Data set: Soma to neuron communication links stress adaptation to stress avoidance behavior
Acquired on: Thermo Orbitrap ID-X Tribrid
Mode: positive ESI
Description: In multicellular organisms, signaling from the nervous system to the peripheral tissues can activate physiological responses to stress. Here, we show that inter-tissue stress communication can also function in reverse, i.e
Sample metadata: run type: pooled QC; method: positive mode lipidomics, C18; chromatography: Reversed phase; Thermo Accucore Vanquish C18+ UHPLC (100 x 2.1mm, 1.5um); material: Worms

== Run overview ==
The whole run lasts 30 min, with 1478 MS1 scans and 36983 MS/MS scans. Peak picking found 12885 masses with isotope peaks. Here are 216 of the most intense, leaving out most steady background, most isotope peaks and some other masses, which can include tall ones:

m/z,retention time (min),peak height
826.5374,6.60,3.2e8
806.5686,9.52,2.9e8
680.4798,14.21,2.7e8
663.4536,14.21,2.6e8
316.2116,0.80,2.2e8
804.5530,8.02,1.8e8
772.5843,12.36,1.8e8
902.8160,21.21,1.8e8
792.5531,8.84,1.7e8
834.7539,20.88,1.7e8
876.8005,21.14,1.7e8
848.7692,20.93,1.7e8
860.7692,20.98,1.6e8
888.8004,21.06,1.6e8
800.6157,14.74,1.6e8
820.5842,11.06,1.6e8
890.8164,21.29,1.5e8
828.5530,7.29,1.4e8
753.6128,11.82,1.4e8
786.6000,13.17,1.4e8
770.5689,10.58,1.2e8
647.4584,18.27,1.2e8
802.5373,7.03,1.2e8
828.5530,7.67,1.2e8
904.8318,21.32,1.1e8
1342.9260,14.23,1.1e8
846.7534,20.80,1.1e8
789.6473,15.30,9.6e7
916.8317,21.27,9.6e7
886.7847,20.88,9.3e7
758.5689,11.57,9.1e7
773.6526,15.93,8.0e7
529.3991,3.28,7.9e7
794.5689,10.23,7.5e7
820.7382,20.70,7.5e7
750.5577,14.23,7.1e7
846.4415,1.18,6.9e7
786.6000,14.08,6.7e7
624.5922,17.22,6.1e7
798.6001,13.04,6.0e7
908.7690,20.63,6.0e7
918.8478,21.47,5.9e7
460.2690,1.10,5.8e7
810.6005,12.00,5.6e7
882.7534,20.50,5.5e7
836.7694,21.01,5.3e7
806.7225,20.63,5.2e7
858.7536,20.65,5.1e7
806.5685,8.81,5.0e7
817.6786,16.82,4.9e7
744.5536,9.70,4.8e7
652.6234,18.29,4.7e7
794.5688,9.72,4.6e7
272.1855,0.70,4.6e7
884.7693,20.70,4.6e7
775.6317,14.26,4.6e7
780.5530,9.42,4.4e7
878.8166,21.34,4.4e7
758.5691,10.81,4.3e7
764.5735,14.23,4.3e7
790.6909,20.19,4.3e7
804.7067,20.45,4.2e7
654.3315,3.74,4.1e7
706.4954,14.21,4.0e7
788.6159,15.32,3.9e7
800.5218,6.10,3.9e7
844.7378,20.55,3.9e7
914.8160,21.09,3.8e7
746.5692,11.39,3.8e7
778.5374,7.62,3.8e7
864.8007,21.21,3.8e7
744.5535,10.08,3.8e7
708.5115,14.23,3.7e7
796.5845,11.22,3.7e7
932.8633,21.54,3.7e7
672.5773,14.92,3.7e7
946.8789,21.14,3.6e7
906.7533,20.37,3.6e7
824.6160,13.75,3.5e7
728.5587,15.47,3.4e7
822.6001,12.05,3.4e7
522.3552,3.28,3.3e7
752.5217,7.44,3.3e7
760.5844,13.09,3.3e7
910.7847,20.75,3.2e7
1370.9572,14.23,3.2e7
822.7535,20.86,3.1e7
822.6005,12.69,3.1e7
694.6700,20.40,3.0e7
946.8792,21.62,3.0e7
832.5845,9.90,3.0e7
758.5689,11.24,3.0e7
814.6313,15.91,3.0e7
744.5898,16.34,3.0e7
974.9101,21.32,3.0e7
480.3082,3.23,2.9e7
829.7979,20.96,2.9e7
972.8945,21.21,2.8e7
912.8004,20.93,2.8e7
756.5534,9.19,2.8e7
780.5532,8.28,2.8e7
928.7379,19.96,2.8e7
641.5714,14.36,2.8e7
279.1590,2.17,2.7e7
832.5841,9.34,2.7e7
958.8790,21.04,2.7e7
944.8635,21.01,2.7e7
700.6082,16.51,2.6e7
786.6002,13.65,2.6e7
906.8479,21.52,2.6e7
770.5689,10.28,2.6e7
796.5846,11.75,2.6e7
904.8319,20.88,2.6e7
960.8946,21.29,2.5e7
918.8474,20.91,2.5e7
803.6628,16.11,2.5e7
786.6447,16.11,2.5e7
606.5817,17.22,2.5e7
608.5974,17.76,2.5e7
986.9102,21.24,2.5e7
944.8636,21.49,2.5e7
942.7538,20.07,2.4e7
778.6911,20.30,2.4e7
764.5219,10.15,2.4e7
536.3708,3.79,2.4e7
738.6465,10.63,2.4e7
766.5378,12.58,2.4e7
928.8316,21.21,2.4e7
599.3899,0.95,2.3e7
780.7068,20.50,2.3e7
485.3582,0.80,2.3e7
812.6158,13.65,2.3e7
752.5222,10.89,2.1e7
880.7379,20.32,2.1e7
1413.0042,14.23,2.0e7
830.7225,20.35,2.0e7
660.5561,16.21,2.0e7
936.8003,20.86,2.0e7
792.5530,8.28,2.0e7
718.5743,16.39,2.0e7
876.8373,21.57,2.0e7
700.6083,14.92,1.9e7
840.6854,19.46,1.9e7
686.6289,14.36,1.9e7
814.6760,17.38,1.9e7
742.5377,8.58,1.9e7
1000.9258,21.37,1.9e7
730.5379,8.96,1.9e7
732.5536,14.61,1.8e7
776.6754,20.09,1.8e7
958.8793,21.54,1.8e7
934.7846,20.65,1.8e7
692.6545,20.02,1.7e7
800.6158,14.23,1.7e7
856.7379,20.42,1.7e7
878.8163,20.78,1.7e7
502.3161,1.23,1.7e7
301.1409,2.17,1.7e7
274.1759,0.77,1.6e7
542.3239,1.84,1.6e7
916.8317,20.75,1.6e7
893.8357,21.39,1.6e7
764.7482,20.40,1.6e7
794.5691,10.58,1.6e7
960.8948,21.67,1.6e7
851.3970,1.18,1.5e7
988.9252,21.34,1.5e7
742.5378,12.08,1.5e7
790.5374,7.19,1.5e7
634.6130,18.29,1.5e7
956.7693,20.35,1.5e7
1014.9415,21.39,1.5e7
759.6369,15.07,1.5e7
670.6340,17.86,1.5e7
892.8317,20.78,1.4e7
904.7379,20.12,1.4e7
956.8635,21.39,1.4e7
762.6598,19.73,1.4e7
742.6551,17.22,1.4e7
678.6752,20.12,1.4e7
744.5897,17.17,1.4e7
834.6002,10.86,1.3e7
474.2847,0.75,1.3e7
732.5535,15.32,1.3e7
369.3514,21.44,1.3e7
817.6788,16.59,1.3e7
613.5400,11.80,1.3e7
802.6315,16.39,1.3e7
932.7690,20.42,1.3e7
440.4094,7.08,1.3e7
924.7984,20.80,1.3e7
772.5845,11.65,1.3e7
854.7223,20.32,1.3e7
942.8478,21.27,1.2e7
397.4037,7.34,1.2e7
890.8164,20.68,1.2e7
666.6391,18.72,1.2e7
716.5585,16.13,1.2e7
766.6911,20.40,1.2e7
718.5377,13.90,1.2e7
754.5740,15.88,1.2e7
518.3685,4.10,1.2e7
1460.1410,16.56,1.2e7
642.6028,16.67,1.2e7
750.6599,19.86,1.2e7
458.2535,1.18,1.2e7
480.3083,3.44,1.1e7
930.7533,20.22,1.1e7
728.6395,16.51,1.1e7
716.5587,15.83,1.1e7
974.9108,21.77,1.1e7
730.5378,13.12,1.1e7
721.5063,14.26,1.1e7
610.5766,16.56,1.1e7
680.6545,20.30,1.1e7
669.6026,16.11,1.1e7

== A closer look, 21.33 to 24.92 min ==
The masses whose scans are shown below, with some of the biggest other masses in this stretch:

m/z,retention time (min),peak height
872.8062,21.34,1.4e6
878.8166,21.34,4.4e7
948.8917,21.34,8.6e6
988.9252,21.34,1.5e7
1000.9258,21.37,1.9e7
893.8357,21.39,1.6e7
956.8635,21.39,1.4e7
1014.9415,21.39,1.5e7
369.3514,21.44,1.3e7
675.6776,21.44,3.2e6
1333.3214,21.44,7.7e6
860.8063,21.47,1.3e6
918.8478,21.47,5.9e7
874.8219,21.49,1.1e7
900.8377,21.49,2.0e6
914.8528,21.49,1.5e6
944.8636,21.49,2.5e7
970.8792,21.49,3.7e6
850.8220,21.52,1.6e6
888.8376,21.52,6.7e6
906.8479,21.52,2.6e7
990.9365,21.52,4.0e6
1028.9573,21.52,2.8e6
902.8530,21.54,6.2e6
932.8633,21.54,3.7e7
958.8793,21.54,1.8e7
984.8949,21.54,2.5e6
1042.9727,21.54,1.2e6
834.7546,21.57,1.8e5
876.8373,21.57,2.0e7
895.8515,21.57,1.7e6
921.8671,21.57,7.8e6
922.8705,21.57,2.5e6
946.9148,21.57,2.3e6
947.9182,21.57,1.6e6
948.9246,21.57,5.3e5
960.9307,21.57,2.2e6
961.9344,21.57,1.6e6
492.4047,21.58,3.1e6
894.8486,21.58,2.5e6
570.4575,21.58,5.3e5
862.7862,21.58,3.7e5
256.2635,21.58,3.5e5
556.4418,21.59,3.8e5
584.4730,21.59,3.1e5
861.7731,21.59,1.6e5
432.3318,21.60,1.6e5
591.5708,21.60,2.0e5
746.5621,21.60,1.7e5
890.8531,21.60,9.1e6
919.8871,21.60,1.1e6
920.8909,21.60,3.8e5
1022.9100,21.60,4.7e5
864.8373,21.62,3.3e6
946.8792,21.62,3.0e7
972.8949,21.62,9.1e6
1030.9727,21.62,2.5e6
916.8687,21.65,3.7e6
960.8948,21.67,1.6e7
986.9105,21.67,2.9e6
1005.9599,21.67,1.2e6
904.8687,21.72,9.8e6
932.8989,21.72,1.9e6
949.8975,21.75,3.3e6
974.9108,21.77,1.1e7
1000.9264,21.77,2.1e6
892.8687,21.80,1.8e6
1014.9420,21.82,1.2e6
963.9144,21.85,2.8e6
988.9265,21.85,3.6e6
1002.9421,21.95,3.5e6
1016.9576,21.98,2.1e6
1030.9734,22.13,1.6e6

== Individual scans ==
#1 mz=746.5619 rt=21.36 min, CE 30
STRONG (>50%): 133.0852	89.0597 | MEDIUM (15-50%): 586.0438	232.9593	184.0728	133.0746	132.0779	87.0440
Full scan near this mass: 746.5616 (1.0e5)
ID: Small ions: 89.0597 C4H9O2+, 87.0440 C4H7O2+.

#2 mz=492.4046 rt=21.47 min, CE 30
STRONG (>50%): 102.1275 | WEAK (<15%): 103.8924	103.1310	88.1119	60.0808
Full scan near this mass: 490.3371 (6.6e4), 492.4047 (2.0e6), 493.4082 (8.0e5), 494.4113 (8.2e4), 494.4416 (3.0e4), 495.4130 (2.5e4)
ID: Best ion formula, uncertain: C30H54NO4+.
Fragment ions:
  102.1275: C6H16N+

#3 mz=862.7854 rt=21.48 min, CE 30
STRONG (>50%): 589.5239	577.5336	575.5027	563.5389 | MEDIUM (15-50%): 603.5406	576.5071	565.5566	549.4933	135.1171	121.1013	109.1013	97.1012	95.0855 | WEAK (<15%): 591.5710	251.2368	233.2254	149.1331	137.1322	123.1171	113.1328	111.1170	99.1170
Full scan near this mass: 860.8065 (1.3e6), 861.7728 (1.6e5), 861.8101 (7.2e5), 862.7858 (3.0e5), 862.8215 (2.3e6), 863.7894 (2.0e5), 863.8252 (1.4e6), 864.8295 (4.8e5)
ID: The ion is C54H104NO6+. Class: Glycerolipids. The spectrum may be mixed.
Fragment ions:
  95.0855: C7H11+
  97.1012: C7H13+
  99.1170: C7H15+
  109.1013: C8H13+
  111.1170: C8H15+
  113.1328: C8H17+
  121.1013: C9H13+
  123.1171: C9H15+
  135.1171: C10H15+
  137.1322: C10H17+
  149.1331: C11H17+
  233.2254: C17H29+
  251.2368: C17H31O+
  563.5389: C37H71O3+
  575.5027: C37H67O4+
  591.5710: C39H75O3+

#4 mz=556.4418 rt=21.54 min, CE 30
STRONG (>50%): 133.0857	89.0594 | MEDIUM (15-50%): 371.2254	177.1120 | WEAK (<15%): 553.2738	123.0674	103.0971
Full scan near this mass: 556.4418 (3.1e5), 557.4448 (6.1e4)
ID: [M+NH4]+ of C28H58O9; probably Octaethylene glycol monododecyl ether, CCCCCCCCCCCCOCCOCCOCCOCCOCCOCCOCCOCCO or a near isomer. Class: Organooxygen compounds.
Fragment ions:
  89.0594: C4H9O2+
  133.0857: C6H13O3+
  177.1120: C8H17O4+

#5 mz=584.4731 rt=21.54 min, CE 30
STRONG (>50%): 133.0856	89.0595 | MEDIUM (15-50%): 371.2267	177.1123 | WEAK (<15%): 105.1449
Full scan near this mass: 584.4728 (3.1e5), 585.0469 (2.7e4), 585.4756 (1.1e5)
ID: Tentatively CCCCCCCCCCCCCCOCCOCCOCCOCCOCCOCCOCCOCCO or a related isomer (C30H62O9, [M+NH4]+). Class: Organooxygen compounds.
Fragment ions:
  89.0595: C4H9O2+
  133.0856: C6H13O3+
  177.1123: C8H17O4+
  371.2267: C16H35O9+

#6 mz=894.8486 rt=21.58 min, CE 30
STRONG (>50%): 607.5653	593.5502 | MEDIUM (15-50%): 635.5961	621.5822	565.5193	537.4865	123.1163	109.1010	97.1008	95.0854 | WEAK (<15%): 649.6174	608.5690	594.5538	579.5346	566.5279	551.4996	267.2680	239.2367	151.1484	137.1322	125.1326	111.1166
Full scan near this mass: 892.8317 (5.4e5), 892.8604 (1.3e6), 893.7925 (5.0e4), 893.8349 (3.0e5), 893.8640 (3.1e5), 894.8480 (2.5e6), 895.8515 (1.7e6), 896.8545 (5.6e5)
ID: Lipid: TG 53:0 (C56H108O6, [M+NH4]+).
Fragment ions:
  95.0854: C7H11+
  97.1008: C7H13+
  109.1010: C8H13+
  111.1166: C8H15+
  123.1163: C9H15+
  137.1322: C10H17+
  267.2680: C18H35O+
  537.4865: C34H65O4+
  565.5193: C36H69O4+
  579.5346: C37H71O4+
  593.5502: C38H73O4+
  607.5653: C39H75O4+
  621.5822: C40H77O4+
  635.5961: C41H79O4+

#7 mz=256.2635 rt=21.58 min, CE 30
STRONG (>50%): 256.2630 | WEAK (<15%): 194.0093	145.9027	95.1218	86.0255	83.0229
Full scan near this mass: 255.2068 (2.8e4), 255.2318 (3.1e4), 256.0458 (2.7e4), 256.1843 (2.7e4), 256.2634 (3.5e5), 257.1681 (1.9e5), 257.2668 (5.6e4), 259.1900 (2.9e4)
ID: Best ion formula, uncertain: C16H34NO+. Possibly formed in the source.

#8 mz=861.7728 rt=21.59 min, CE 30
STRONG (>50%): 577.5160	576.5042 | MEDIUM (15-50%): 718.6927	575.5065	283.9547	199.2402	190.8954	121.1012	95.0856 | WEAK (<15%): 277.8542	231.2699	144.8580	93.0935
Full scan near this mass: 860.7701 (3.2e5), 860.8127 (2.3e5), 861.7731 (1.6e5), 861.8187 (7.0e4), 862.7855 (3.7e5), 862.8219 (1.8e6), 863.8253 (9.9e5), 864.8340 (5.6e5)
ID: The ion is C54H102NO6+. The selected precursor is its M+1 isotope peak.

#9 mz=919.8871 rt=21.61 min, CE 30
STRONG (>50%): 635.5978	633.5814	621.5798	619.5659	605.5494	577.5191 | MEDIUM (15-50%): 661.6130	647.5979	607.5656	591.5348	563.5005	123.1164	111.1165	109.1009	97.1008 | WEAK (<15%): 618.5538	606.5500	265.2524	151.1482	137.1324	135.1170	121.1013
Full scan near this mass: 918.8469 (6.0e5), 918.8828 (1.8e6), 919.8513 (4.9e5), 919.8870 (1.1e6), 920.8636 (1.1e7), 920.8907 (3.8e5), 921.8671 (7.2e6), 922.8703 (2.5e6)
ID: Best ion formula, uncertain: C59H116NO5+.

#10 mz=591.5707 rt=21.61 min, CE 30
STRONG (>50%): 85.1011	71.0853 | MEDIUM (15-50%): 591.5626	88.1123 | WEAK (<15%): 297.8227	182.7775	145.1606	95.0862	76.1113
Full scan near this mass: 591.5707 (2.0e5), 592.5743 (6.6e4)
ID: Small ions: 88.1123 C5H14N+, 85.1011 C6H13+, 71.0853 C5H11+.

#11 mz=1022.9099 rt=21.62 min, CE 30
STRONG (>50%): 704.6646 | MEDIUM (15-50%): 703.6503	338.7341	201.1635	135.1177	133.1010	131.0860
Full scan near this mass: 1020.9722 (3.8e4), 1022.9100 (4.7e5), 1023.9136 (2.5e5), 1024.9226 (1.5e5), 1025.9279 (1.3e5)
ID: Best ion formula, uncertain: C64H121NNaO6+. This ion alone may not settle the call.
Fragment ions:
  131.0860: C10H11+
  133.1010: C10H13+
  201.1635: C15H21+

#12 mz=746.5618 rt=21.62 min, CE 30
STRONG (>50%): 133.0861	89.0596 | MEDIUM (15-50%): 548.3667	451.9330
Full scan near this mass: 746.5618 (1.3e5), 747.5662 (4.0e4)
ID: C37H80NO13+; most likely C37H76O13 as [M+NH4]+. No structure assigned.
Fragment ions:
  89.0596: C4H9O2+
  133.0861: C6H13O3+
Candidates for C37H76O13 [M+NH4]+, with the chance of each:
  CCCCCCCCCCCCCOCCOCCOCCOCCOCCOCCOCCOCCOCCOCCOCCOCCO: 18%
  none of these: 82%

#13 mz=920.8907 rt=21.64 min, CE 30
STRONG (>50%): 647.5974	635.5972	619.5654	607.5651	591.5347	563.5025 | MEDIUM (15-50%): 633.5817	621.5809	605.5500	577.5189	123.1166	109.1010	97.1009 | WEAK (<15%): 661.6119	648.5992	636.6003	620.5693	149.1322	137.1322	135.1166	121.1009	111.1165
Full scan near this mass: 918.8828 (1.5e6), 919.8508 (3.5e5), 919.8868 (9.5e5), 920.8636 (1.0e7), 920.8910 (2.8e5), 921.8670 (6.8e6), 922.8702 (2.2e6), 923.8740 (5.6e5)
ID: Best ion formula, uncertain: C59H116NO5+. The spectrum may be mixed.

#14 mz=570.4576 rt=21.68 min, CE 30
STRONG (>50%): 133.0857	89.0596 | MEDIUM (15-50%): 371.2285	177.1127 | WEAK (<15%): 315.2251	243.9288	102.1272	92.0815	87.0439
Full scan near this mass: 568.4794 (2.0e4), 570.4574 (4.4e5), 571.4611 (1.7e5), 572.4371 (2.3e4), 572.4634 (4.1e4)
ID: C29H64NO9+; most likely C29H60O9 as [M+NH4]+. No structure assigned. Class: Organooxygen compounds.
Fragment ions:
  87.0439: C4H7O2+
  89.0596: C4H9O2+
  133.0857: C6H13O3+
  177.1127: C8H17O4+
Candidates for C29H60O9 [M+NH4]+, with the chance of each:
  CCCCCCCCCCCC(C)OCCOCCOCCOCCOCCOCCOCCOCCO: 26%
  CCCCCCCCCCCCCOCCOCCOCCOCCOCCOCCOCCOCCO: 14%
  CCCCCCCCCCC(CC)OCCOCCOCCOCCOCCOCCOCCOCCO (in silico): 4%
  CCCCCCC(CCCCCC)OCCOCCOCCOCCOCCOCCOCCOCCO (in silico): 3%
  none of these: 53%

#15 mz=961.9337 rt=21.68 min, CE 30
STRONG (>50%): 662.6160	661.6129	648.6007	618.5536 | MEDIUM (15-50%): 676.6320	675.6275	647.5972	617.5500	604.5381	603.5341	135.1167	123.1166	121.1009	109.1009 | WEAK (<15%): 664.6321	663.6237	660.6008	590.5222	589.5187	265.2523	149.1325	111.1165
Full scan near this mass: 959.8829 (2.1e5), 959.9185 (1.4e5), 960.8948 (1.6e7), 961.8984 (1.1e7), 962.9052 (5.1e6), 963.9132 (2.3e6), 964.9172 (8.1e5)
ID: Small ions: 149.1325 C11H17+, 135.1167 C10H15+, 123.1166 C9H15+, 121.1009 C9H13+, 111.1165 C8H15+, 109.1009 C8H13+. The spectrum may be mixed.

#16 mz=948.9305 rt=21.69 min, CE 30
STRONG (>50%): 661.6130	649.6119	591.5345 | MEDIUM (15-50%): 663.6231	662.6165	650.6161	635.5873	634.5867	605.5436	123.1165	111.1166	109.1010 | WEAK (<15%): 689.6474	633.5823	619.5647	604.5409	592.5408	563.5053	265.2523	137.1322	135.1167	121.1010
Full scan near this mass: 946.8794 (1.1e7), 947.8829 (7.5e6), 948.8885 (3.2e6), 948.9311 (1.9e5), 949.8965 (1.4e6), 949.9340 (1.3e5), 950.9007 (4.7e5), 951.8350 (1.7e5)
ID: Best ion formula, uncertain: C61H122NO5+. The spectrum may be mixed.

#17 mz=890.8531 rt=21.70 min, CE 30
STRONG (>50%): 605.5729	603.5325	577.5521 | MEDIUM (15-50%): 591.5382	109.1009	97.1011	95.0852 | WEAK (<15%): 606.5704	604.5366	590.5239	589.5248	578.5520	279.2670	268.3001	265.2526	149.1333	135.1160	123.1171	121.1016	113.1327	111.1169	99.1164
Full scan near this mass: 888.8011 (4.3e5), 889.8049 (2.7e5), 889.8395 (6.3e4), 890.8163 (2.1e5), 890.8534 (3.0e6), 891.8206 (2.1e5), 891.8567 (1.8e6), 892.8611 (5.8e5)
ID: The ion is C57H112NO5+. Class: Glycerolipids.
Fragment ions:
  95.0852: C7H11+
  97.1011: C7H13+
  99.1164: C7H15+
  109.1009: C8H13+
  111.1169: C8H15+
  113.1327: C8H17+
  121.1016: C9H13+
  123.1171: C9H15+
  135.1160: C10H15+
  265.2526: C18H33O+
  268.3001: C18H38N+
  279.2670: C19H35O+

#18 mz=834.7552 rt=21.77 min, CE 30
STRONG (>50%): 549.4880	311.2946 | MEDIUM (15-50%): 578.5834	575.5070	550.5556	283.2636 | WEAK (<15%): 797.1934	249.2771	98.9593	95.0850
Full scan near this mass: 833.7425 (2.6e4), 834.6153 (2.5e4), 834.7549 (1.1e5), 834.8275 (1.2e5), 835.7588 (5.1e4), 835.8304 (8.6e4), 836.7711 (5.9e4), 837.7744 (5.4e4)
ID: The ion is C52H100NO6+. Class: Glycerolipids.
Fragment ions:
  95.0850: C7H11+
  283.2636: C18H35O2+
  311.2946: C20H39O2+
  549.4880: C35H65O4+
  550.5556: C36H72NO2+

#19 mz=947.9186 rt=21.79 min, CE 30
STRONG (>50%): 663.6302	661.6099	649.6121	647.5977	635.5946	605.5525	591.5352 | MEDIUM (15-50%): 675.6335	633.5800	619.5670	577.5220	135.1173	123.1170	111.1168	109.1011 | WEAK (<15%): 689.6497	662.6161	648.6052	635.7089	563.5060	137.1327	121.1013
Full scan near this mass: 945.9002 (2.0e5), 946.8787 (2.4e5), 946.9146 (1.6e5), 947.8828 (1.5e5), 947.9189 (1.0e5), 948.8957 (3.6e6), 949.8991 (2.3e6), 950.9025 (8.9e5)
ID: Small ions: 123.1170 C9H15+, 121.1013 C9H13+, 111.1168 C8H15+, 109.1011 C8H13+. The spectrum may be mixed.

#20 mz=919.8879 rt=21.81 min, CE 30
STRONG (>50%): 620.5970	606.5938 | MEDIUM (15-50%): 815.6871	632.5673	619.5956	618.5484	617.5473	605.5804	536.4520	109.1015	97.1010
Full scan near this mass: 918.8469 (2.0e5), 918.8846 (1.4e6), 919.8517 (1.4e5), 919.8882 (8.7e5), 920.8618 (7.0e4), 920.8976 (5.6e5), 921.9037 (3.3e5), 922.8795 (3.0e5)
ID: The ion is C59H116NO5+. Class: Glycerolipids. The selected precursor is its M+1 isotope peak.

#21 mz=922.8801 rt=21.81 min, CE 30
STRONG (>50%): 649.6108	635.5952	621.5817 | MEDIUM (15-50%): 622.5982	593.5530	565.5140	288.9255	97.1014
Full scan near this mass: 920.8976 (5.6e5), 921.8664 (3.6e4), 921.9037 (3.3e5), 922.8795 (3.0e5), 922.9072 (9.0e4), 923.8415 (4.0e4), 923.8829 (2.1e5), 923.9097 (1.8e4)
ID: Best ion formula, uncertain: C58H116NO6+.
Fragment ions:
  97.1014: C7H13+
  621.5817: C40H77O4+
  635.5952: C41H79O4+
  649.6108: C42H81O4+

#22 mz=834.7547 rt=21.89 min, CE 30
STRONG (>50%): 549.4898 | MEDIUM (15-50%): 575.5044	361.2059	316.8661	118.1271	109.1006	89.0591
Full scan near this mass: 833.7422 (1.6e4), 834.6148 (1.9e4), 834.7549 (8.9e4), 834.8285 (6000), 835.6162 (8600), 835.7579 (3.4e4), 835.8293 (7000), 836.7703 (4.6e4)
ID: [M+NH4]+ of TG 49:2, C52H96O6 (rule-based lipid annotation). Only the total of carbons and double bonds is known.
Fragment ions:
  109.1006: C8H13+

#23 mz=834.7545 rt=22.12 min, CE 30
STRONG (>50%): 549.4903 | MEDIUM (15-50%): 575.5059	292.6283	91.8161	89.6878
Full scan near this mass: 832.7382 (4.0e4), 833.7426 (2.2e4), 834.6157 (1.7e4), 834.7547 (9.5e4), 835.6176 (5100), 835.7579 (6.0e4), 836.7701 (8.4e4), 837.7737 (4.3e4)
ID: Best ion formula, uncertain: C52H100NO6+.

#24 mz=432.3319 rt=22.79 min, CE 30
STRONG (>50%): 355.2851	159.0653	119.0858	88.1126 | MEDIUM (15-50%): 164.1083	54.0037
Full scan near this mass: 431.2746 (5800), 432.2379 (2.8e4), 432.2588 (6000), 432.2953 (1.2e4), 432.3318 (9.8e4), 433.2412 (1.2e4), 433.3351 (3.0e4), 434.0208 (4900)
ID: The ion is C23H46NO6+.
Fragment ions:
  119.0858: C9H11+
  159.0653: C7H11O4+

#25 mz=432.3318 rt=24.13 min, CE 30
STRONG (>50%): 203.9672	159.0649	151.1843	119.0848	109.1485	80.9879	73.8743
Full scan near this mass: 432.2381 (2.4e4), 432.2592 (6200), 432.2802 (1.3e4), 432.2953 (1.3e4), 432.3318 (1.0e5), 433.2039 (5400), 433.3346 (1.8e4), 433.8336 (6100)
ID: The ion is C23H46NO6+. This scan alone may not settle the call. Much of the strong signal is not assigned to this ion.

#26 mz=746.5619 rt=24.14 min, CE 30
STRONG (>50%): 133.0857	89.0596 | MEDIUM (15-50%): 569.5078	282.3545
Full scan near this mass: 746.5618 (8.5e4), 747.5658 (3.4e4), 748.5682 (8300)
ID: C37H80NO13+; most likely C37H76O13 as [M+NH4]+. No structure assigned.
Fragment ions:
  89.0596: C4H9O2+
  133.0857: C6H13O3+
Candidates for C37H76O13 [M+NH4]+, with the chance of each:
  CCCCCCCCCCCCCOCCOCCOCCOCCOCCOCCOCCOCCOCCOCCOCCOCCO: 18%
  none of these: 82%

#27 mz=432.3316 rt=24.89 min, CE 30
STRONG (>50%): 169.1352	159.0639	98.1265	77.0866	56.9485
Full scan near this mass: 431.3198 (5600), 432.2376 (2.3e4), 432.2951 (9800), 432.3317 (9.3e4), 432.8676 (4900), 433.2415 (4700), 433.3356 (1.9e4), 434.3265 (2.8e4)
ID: The ion is C23H46NO6+. This scan alone may not settle the call. Much of the strong signal is not assigned to this ion.

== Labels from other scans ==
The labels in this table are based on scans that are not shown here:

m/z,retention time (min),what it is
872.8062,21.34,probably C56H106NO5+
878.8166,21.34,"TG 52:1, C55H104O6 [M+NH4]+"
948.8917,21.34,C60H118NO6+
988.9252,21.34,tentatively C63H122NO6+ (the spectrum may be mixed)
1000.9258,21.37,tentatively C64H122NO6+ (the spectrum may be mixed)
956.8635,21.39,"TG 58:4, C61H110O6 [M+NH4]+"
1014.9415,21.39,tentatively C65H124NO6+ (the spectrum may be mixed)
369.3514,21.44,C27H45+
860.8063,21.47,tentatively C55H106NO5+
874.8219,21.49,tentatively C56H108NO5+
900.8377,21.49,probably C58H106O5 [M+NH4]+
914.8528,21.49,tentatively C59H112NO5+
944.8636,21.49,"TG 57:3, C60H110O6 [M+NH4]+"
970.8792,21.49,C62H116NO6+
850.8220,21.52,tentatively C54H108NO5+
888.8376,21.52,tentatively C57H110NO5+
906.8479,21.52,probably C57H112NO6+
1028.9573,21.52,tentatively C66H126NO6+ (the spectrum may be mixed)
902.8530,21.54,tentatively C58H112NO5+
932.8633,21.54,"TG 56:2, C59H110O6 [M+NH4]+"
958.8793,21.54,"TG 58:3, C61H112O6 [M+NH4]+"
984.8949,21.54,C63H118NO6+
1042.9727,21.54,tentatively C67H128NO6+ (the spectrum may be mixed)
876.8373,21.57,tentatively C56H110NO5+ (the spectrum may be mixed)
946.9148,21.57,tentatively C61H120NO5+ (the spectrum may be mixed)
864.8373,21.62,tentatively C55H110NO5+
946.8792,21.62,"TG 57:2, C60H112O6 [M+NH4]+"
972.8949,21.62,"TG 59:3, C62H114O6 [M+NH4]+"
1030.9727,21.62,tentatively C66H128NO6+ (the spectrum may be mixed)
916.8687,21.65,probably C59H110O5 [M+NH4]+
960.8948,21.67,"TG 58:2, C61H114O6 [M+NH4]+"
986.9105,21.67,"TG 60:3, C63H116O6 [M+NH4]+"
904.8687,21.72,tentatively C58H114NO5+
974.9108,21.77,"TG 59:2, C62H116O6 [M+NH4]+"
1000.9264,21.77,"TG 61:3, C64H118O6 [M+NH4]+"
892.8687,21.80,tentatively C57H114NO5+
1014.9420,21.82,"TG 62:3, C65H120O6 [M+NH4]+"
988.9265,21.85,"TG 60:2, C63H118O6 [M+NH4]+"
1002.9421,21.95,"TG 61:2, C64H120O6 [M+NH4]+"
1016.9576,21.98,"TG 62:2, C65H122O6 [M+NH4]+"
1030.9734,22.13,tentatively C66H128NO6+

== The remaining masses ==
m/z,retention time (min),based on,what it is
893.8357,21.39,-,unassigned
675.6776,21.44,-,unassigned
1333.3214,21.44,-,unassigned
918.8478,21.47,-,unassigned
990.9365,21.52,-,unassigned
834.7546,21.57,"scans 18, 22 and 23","TG 49:2, C52H96O6 [M+NH4]+"
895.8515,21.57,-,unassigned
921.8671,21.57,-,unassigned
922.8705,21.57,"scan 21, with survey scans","probably an isotope peak of 921.8671, and not the ion that its scan alone suggests"
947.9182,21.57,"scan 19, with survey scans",probably an isotope peak of 946.9148
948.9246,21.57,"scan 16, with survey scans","probably an isotope peak of 946.9148, and not the ion that its scan alone suggests"
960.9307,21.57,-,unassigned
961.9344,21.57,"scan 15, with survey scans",probably an isotope peak of 960.9307
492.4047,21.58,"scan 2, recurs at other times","tentatively C30H54NO4+ (perhaps background, or a peak's tail)"
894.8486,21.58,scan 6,"TG 53:0, C56H108O6 [M+NH4]+"
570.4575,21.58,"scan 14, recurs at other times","probably C29H60O9 [M+NH4]+ (perhaps background, or a peak's tail)"
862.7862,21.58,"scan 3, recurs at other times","C54H104NO6+ (the spectrum may be mixed) (perhaps background, or a peak's tail)"
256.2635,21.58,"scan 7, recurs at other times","tentatively C16H34NO+ (perhaps background, or a peak's tail)"
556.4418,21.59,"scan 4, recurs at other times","likely Octaethylene glycol monododecyl ether or an isomer, C28H58O9 [M+NH4]+, usually a lab contaminant (perhaps background, or a peak's tail)"
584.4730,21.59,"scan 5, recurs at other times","tentatively CCCCCCCCCCCCCCOCCOCCOCCOCCOCCOCCOCCOCCO or an isomer, C30H62O9 [M+NH4]+, usually a lab contaminant (perhaps background, or a peak's tail)"
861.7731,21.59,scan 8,perhaps an isotope peak of C54H102NO6+
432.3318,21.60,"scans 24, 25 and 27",C23H46NO6+
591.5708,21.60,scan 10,unassigned
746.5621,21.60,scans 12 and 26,probably C37H76O13 [M+NH4]+
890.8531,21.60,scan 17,C57H112NO5+
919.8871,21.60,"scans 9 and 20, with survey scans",probably an isotope peak of 918.8818
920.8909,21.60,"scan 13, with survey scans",probably an isotope peak of 918.8818
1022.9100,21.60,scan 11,tentatively C64H121NNaO6+
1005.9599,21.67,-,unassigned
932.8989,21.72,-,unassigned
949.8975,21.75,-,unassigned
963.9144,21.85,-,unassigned